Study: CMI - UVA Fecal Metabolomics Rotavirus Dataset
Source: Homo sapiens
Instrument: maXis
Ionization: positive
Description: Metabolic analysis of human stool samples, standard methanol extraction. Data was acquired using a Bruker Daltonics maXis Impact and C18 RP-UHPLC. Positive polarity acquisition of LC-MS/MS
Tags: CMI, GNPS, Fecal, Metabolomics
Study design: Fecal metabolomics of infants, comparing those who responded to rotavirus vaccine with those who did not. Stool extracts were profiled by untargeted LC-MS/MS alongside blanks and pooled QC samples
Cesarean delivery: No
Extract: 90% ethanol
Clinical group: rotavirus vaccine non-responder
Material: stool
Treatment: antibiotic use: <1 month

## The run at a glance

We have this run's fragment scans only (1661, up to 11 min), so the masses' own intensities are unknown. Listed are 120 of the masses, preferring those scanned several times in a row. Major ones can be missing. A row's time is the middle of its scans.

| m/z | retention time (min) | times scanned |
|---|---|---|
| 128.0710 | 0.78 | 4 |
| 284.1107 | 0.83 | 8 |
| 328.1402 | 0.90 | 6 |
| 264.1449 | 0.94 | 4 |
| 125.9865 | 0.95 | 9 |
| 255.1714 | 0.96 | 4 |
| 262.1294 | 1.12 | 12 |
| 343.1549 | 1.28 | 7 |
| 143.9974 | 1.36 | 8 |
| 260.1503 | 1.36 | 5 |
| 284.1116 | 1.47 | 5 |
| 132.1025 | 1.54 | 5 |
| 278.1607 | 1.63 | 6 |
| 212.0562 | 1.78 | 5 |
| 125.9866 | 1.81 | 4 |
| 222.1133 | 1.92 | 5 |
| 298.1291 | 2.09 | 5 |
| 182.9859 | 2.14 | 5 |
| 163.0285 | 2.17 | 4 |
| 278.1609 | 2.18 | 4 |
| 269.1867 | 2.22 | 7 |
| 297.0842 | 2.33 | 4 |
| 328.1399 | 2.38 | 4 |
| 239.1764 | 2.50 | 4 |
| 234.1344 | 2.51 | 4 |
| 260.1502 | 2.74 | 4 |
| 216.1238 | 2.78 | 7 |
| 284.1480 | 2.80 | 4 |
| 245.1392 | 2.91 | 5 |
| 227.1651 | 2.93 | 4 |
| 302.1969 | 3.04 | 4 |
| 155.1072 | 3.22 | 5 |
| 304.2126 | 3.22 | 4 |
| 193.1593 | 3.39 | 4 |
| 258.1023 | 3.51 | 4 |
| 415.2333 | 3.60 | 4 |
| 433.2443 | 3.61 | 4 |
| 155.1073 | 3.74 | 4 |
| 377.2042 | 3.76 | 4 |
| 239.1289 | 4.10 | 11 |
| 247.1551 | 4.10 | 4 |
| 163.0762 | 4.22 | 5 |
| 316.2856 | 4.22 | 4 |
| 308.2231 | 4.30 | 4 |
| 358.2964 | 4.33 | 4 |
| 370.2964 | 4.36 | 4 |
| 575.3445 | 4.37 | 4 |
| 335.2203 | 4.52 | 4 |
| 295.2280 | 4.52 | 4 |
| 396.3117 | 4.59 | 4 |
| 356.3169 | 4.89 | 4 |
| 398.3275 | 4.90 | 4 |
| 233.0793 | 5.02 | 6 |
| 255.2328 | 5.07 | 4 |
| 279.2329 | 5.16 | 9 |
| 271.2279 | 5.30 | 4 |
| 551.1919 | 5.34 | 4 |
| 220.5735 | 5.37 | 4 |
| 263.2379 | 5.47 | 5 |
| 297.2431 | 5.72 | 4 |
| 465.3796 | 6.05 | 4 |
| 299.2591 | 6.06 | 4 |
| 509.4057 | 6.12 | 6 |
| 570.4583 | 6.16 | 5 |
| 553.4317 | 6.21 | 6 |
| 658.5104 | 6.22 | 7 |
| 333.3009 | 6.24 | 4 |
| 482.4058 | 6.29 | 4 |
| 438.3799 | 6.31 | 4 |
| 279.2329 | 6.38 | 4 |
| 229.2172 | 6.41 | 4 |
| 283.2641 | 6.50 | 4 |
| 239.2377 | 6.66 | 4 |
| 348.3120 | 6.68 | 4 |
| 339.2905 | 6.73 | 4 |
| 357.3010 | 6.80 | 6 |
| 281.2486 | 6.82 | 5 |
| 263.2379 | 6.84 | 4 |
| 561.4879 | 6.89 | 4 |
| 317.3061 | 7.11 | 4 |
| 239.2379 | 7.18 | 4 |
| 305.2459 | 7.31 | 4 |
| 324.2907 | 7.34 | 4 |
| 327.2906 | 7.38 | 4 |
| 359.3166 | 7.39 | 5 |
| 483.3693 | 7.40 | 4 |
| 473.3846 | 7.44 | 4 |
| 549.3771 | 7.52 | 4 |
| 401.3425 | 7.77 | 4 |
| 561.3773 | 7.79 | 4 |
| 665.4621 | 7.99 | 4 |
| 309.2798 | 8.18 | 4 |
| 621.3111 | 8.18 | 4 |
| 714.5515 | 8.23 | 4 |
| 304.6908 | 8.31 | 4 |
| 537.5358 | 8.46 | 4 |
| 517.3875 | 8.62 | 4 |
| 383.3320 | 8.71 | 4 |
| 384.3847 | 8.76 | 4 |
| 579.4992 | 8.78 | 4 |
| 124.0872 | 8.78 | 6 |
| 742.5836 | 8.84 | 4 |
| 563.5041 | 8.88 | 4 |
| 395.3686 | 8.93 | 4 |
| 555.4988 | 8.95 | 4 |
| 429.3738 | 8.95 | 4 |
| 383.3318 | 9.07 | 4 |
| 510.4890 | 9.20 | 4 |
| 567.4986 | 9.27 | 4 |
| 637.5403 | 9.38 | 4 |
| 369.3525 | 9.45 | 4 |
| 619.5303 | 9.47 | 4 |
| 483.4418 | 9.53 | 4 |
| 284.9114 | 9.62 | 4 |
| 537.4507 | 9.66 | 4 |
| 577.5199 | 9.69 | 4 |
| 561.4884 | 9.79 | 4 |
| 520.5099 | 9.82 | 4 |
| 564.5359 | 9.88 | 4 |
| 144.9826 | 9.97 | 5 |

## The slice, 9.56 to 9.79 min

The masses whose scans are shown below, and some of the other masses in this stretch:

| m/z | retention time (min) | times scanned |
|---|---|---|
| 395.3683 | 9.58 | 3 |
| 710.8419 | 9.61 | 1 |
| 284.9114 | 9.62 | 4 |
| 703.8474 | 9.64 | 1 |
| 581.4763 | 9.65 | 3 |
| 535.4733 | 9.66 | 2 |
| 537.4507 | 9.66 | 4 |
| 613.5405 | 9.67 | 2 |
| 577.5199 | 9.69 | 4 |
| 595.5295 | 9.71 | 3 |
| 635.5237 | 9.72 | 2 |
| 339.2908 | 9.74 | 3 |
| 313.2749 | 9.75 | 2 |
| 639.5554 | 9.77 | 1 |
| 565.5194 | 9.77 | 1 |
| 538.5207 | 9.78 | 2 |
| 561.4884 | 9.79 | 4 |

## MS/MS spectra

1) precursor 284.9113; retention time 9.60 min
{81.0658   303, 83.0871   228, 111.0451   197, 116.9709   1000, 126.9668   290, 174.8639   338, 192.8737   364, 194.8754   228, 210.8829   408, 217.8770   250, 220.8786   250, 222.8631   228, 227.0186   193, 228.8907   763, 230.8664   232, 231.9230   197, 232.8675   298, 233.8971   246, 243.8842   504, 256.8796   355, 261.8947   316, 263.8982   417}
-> Likely inorganic or metal-containing ion. Confidence 0.65.

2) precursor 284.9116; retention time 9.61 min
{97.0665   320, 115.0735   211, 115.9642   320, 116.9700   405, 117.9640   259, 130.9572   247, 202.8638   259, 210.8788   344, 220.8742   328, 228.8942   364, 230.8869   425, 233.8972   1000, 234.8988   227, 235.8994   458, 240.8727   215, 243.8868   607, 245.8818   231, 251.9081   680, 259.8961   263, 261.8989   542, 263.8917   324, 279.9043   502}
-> Likely inorganic or metal-containing ion. Confidence 0.65.

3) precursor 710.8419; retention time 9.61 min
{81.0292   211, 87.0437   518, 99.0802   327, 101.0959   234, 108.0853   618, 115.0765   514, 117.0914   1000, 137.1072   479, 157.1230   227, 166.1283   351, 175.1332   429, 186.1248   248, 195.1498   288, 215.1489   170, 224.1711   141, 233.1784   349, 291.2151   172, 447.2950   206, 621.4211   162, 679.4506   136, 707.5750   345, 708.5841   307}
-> By mass alone: 157.1230 C9H17O2+, 137.1072 C8H13N2+, 117.0914 C6H13O2+, 87.0437 C4H7O2+.

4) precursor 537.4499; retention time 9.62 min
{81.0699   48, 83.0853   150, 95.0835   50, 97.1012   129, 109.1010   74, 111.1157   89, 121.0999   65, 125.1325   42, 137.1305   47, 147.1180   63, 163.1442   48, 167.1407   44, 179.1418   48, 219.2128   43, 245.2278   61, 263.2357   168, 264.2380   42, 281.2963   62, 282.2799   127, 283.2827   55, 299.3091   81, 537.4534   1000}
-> By mass alone: 163.1442 C7H19N2O2+, 125.1325 C9H17+, 109.1010 C8H13+, 97.1012 C7H13+, 83.0853 C6H11+, 81.0699 C6H9+.

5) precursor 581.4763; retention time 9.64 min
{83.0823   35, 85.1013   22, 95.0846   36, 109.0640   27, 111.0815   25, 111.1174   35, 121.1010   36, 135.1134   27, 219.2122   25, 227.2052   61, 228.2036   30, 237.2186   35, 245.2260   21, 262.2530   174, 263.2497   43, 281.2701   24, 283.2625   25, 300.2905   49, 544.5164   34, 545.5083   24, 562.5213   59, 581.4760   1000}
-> By mass alone: 135.1134 C5H15N2O2+, 121.1010 C9H13+, 111.1174 C8H15+, 85.1013 C6H13+.

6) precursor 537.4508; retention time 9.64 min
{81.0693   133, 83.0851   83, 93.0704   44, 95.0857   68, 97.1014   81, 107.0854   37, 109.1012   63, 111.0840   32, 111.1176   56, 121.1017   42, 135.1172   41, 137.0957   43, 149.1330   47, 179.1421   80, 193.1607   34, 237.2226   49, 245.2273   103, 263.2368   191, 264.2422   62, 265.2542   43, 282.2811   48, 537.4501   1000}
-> Formula candidates: C33H61O5+, score 0.22. By mass alone: 149.1330 C11H17+, 135.1172 C10H15+, 121.1017 C9H13+, 111.1176 C8H15+, 109.1012 C8H13+, 107.0854 C8H11+, 97.1014 C7H13+, 95.0857 C7H11+, 93.0704 C7H9+, 83.0851 C6H11+, 81.0693 C6H9+.

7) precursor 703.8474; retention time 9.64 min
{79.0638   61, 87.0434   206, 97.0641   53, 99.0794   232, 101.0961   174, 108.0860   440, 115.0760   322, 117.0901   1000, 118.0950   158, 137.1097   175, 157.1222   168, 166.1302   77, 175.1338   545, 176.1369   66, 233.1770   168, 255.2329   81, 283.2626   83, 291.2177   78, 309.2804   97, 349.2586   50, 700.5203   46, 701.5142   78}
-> By mass alone: 115.0760 C6H11O2+, 101.0961 C6H13O+.

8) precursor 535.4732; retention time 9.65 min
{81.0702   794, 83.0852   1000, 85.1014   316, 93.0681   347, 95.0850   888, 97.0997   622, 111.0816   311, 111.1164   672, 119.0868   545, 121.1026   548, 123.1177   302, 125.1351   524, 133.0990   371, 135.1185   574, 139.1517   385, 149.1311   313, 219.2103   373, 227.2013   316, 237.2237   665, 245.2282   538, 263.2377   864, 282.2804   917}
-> Best ion formula, uncertain: C34H63O4+.

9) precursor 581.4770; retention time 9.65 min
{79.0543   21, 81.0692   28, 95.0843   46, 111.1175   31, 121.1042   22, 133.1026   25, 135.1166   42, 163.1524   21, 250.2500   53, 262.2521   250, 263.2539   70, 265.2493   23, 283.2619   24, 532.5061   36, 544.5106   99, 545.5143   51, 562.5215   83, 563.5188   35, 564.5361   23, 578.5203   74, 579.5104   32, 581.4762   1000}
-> By mass alone: 135.1166 C10H15+, 111.1175 C8H15+, 79.0543 C6H7+.

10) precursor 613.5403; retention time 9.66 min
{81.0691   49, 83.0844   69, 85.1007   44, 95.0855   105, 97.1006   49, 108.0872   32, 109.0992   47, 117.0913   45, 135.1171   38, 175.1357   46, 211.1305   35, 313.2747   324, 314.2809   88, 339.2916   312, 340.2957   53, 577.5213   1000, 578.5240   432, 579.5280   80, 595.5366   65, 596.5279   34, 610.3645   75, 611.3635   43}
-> [M+H]+ of C37H72O6; a weak lead is CCCCCCCCCCCCCCCC(=O)OC(CCCCCCCCCCC)CCCCCC(=O)OCC(O)CO or something close to it. Confidence 0.52.
Peak assignments:
- m/z 577.5213 C37H69O4+ (2 H2O lost)
- m/z 313.2747 C19H37O3+
- m/z 117.0913 C6H13O2+
- m/z 97.1006 C7H13+
- m/z 95.0855 C7H11+
- m/z 85.1007 C6H13+
- m/z 81.0691 C6H9+

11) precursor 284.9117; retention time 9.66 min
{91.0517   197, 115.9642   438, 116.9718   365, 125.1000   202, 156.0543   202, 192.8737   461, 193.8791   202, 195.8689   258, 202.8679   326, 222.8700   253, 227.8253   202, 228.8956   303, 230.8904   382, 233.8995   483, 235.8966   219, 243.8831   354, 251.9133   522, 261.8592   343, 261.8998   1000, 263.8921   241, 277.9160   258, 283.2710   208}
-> Likely inorganic or metal-containing ion. Confidence 0.65.

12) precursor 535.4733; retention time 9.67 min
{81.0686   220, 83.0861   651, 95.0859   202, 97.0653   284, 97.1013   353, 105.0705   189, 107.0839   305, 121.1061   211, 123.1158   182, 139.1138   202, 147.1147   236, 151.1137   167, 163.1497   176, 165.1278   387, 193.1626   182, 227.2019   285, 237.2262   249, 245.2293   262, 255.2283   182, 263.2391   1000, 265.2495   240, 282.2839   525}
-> Composition C34H63O4+; not identified further.

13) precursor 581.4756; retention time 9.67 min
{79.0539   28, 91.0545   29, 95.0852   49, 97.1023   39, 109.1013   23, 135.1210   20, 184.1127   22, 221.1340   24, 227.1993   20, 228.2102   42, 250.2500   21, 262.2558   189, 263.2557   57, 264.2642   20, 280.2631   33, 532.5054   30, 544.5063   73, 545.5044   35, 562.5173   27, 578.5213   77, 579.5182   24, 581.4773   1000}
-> By mass alone: 109.1013 C8H13+, 95.0852 C7H11+, 91.0545 C7H7+, 79.0539 C6H7+. Possible markers: 91.0545 (benzyl or tropylium).

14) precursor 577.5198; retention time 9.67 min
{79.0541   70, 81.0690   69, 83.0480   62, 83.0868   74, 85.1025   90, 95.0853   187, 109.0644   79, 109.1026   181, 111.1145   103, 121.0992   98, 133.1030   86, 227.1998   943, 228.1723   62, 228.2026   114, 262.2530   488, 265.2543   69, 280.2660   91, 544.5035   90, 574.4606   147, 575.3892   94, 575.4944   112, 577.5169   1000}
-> Appears at about the same time as scan 10, and the two masses fit one molecule, C37H72O6, as [M+H]+ there and [M+H-2H2O]+ here. So this ion is probably C37H69O4+.

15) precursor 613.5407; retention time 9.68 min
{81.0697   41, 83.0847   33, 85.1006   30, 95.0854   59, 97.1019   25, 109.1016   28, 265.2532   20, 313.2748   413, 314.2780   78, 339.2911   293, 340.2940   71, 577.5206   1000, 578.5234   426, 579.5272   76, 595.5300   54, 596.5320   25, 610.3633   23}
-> [M+H]+ of C37H72O6; a weak lead is CCCCCCCCCCCCCCCC(=O)OC(CCCCCCCCCCC)CCCCCC(=O)OCC(O)CO or something close to it. Confidence 0.52.
Peak assignments:
- m/z 595.5300 C37H71O5+ (H2O lost)
- m/z 577.5206 C37H69O4+ (2 H2O lost)
- m/z 339.2911 C21H39O3+
- m/z 313.2748 C19H37O3+
- m/z 95.0854 C7H11+
- m/z 81.0697 C6H9+

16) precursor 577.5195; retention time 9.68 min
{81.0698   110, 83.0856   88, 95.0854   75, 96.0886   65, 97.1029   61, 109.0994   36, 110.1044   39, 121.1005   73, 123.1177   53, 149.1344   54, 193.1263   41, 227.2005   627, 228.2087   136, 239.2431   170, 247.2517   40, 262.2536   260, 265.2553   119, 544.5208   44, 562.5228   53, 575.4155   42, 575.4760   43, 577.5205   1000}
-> Elutes with scan 10, and together they fit one molecule, C37H72O6, as [M+H]+ there and [M+H-2H2O]+ here. The ion is then C37H69O4+.
Peak assignments:
- m/z 577.5205 C37H69O4+ (precursor)
- m/z 227.2005 C14H27O2+
- m/z 123.1177 C9H15+
- m/z 121.1005 C9H13+
- m/z 95.0854 C7H11+
- m/z 83.0856 C6H11+
- m/z 81.0698 C6H9+

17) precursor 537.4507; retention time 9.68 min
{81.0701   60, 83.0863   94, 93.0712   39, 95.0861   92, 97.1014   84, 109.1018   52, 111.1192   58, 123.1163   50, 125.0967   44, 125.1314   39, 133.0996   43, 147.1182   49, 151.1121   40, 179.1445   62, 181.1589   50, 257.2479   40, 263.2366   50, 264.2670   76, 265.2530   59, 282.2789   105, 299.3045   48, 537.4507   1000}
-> By mass alone: 151.1121 C10H15O+, 125.0967 C8H13O+, 123.1163 C9H15+, 109.1018 C8H13+, 97.1014 C7H13+, 95.0861 C7H11+, 83.0863 C6H11+, 81.0701 C6H9+.

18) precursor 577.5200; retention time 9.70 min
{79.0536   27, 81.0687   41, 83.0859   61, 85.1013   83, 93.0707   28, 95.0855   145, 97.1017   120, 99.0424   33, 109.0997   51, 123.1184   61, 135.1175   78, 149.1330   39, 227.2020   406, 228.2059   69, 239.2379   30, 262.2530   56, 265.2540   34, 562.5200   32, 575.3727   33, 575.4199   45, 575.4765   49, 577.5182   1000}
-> Comes out with scan 10, and together they fit one molecule, C37H72O6, as [M+H]+ there and [M+H-2H2O]+ here. So this ion is probably C37H69O4+.

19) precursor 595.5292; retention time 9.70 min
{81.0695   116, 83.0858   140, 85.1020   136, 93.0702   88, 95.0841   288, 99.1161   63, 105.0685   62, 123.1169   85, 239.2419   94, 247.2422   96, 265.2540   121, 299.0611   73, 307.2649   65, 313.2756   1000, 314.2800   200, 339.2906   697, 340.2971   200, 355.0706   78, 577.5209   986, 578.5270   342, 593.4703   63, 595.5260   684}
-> Comes out with scan 10, and together they fit one molecule, C37H72O6, as [M+H]+ there and [M+H-H2O]+ here. From this scan alone: By mass alone: 123.1169 C9H15+, 93.0702 C7H9+, 85.1020 C6H13+, 83.0858 C6H11+, 81.0695 C6H9+.

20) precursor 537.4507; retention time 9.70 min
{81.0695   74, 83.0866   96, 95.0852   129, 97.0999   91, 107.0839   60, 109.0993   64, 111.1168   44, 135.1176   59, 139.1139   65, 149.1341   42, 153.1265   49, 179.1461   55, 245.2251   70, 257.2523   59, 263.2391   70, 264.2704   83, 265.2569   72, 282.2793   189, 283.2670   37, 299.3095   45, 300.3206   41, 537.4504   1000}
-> By mass alone: 135.1176 C10H15+, 111.1168 C8H15+, 95.0852 C7H11+, 81.0695 C6H9+.

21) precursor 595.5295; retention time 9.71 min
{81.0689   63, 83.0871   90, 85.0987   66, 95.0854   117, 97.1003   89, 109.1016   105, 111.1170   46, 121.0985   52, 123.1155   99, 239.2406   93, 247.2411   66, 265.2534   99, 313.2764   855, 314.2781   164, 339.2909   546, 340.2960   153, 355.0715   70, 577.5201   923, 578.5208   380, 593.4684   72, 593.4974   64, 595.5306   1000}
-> Elutes with scan 10, and the two masses fit one molecule, C37H72O6, as [M+H]+ there and [M+H-H2O]+ here. That would make the ion C37H71O5+.
Peak assignments:
- m/z 595.5306 C37H71O5+ (precursor)
- m/z 577.5201 C37H69O4+ (H2O lost)
- m/z 339.2909 C21H39O3+
- m/z 265.2534 C18H33O+
- m/z 111.1170 C8H15+
- m/z 109.1016 C8H13+
- m/z 97.1003 C7H13+
- m/z 95.0854 C7H11+

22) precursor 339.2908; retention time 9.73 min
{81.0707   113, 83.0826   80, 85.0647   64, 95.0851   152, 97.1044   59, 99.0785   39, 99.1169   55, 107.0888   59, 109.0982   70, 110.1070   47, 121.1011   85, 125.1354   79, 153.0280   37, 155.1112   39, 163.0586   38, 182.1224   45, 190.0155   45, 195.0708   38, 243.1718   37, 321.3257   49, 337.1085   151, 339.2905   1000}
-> Composition C21H39O3+; not identified further.

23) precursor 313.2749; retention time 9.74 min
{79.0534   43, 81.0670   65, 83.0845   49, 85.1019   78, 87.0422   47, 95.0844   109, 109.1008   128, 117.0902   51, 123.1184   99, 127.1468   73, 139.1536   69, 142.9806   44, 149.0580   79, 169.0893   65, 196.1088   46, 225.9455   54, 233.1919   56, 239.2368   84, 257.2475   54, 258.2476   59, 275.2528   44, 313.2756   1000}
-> Composition C19H37O3+; not identified further.

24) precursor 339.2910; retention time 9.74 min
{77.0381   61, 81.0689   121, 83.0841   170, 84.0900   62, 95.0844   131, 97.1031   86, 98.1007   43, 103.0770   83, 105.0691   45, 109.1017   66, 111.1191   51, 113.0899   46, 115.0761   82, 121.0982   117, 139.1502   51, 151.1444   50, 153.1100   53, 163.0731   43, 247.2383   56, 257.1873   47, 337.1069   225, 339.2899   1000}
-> Best ion formula, uncertain: C21H39O3+.

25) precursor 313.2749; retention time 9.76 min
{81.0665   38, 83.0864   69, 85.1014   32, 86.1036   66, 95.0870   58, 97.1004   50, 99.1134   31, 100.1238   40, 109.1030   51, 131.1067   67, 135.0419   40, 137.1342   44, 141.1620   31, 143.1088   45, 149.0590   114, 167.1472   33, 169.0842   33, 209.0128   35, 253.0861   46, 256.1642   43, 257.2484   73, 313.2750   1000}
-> Best ion formula, uncertain: C19H37O3+.

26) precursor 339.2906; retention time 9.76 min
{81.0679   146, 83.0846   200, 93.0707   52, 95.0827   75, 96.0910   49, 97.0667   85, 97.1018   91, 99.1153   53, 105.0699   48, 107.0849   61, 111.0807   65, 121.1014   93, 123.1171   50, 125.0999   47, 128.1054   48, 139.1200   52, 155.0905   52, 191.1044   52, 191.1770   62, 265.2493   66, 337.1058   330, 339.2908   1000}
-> Best ion formula, uncertain: C21H39O3+.

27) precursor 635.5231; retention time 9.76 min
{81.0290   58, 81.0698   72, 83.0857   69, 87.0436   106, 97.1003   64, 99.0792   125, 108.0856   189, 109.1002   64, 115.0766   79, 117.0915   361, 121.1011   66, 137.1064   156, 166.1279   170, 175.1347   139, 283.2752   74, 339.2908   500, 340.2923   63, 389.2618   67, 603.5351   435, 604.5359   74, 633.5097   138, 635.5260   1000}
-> Elutes with scan 10, and together they fit one molecule, C37H72O6, as [M+H]+ there and [M+Na]+ here. From this scan alone: By mass alone: 121.1011 C9H13+, 117.0915 C6H13O2+, 87.0436 C4H7O2+, 83.0857 C6H11+, 81.0698 C6H9+.

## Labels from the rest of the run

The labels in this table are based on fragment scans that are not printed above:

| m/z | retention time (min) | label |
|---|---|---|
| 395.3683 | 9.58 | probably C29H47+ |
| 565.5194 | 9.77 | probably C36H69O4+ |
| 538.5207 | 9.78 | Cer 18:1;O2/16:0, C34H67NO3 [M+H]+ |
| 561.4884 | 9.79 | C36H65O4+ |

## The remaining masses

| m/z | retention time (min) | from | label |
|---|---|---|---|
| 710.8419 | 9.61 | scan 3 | unlabelled |
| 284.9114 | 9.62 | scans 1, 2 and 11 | probably an inorganic or metal-containing ion |
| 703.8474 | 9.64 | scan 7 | unlabelled |
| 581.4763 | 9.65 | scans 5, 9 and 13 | unlabelled |
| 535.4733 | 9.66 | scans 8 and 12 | tentatively C34H63O4+ |
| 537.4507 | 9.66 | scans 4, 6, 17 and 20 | unlabelled |
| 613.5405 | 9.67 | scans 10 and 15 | tentatively CCCCCCCCCCCCCCCC(=O)OC(CCCCCCCCCCC)CCCCCC(=O)OCC(O)CO or an isomer, C37H72O6 [M+H]+ |
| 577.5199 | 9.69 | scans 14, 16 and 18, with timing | probably [M+H-2H2O]+ of the molecule that gives 613.5405 (C37H72O6) |
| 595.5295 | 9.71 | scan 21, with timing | probably [M+H-H2O]+ of the molecule that gives 613.5405 (C37H72O6) |
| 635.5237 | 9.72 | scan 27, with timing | probably [M+Na]+ of the molecule that gives 613.5405 (C37H72O6) |
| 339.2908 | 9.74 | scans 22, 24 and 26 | probably C21H39O3+ |
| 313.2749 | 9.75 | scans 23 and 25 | probably C19H37O3+ |
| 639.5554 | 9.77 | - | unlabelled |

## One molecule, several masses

- At 9.67 min, 4 masses probably come from one molecule, tentatively CCCCCCCCCCCCCCCC(=O)OC(CCCCCCCCCCC)CCCCCC(=O)OCC(O)CO or an isomer (C37H72O6): 613.5405 [M+H]+, 635.5237 [M+Na]+, 595.5295 [M+H-H2O]+ and 577.5199 [M+H-2H2O]+.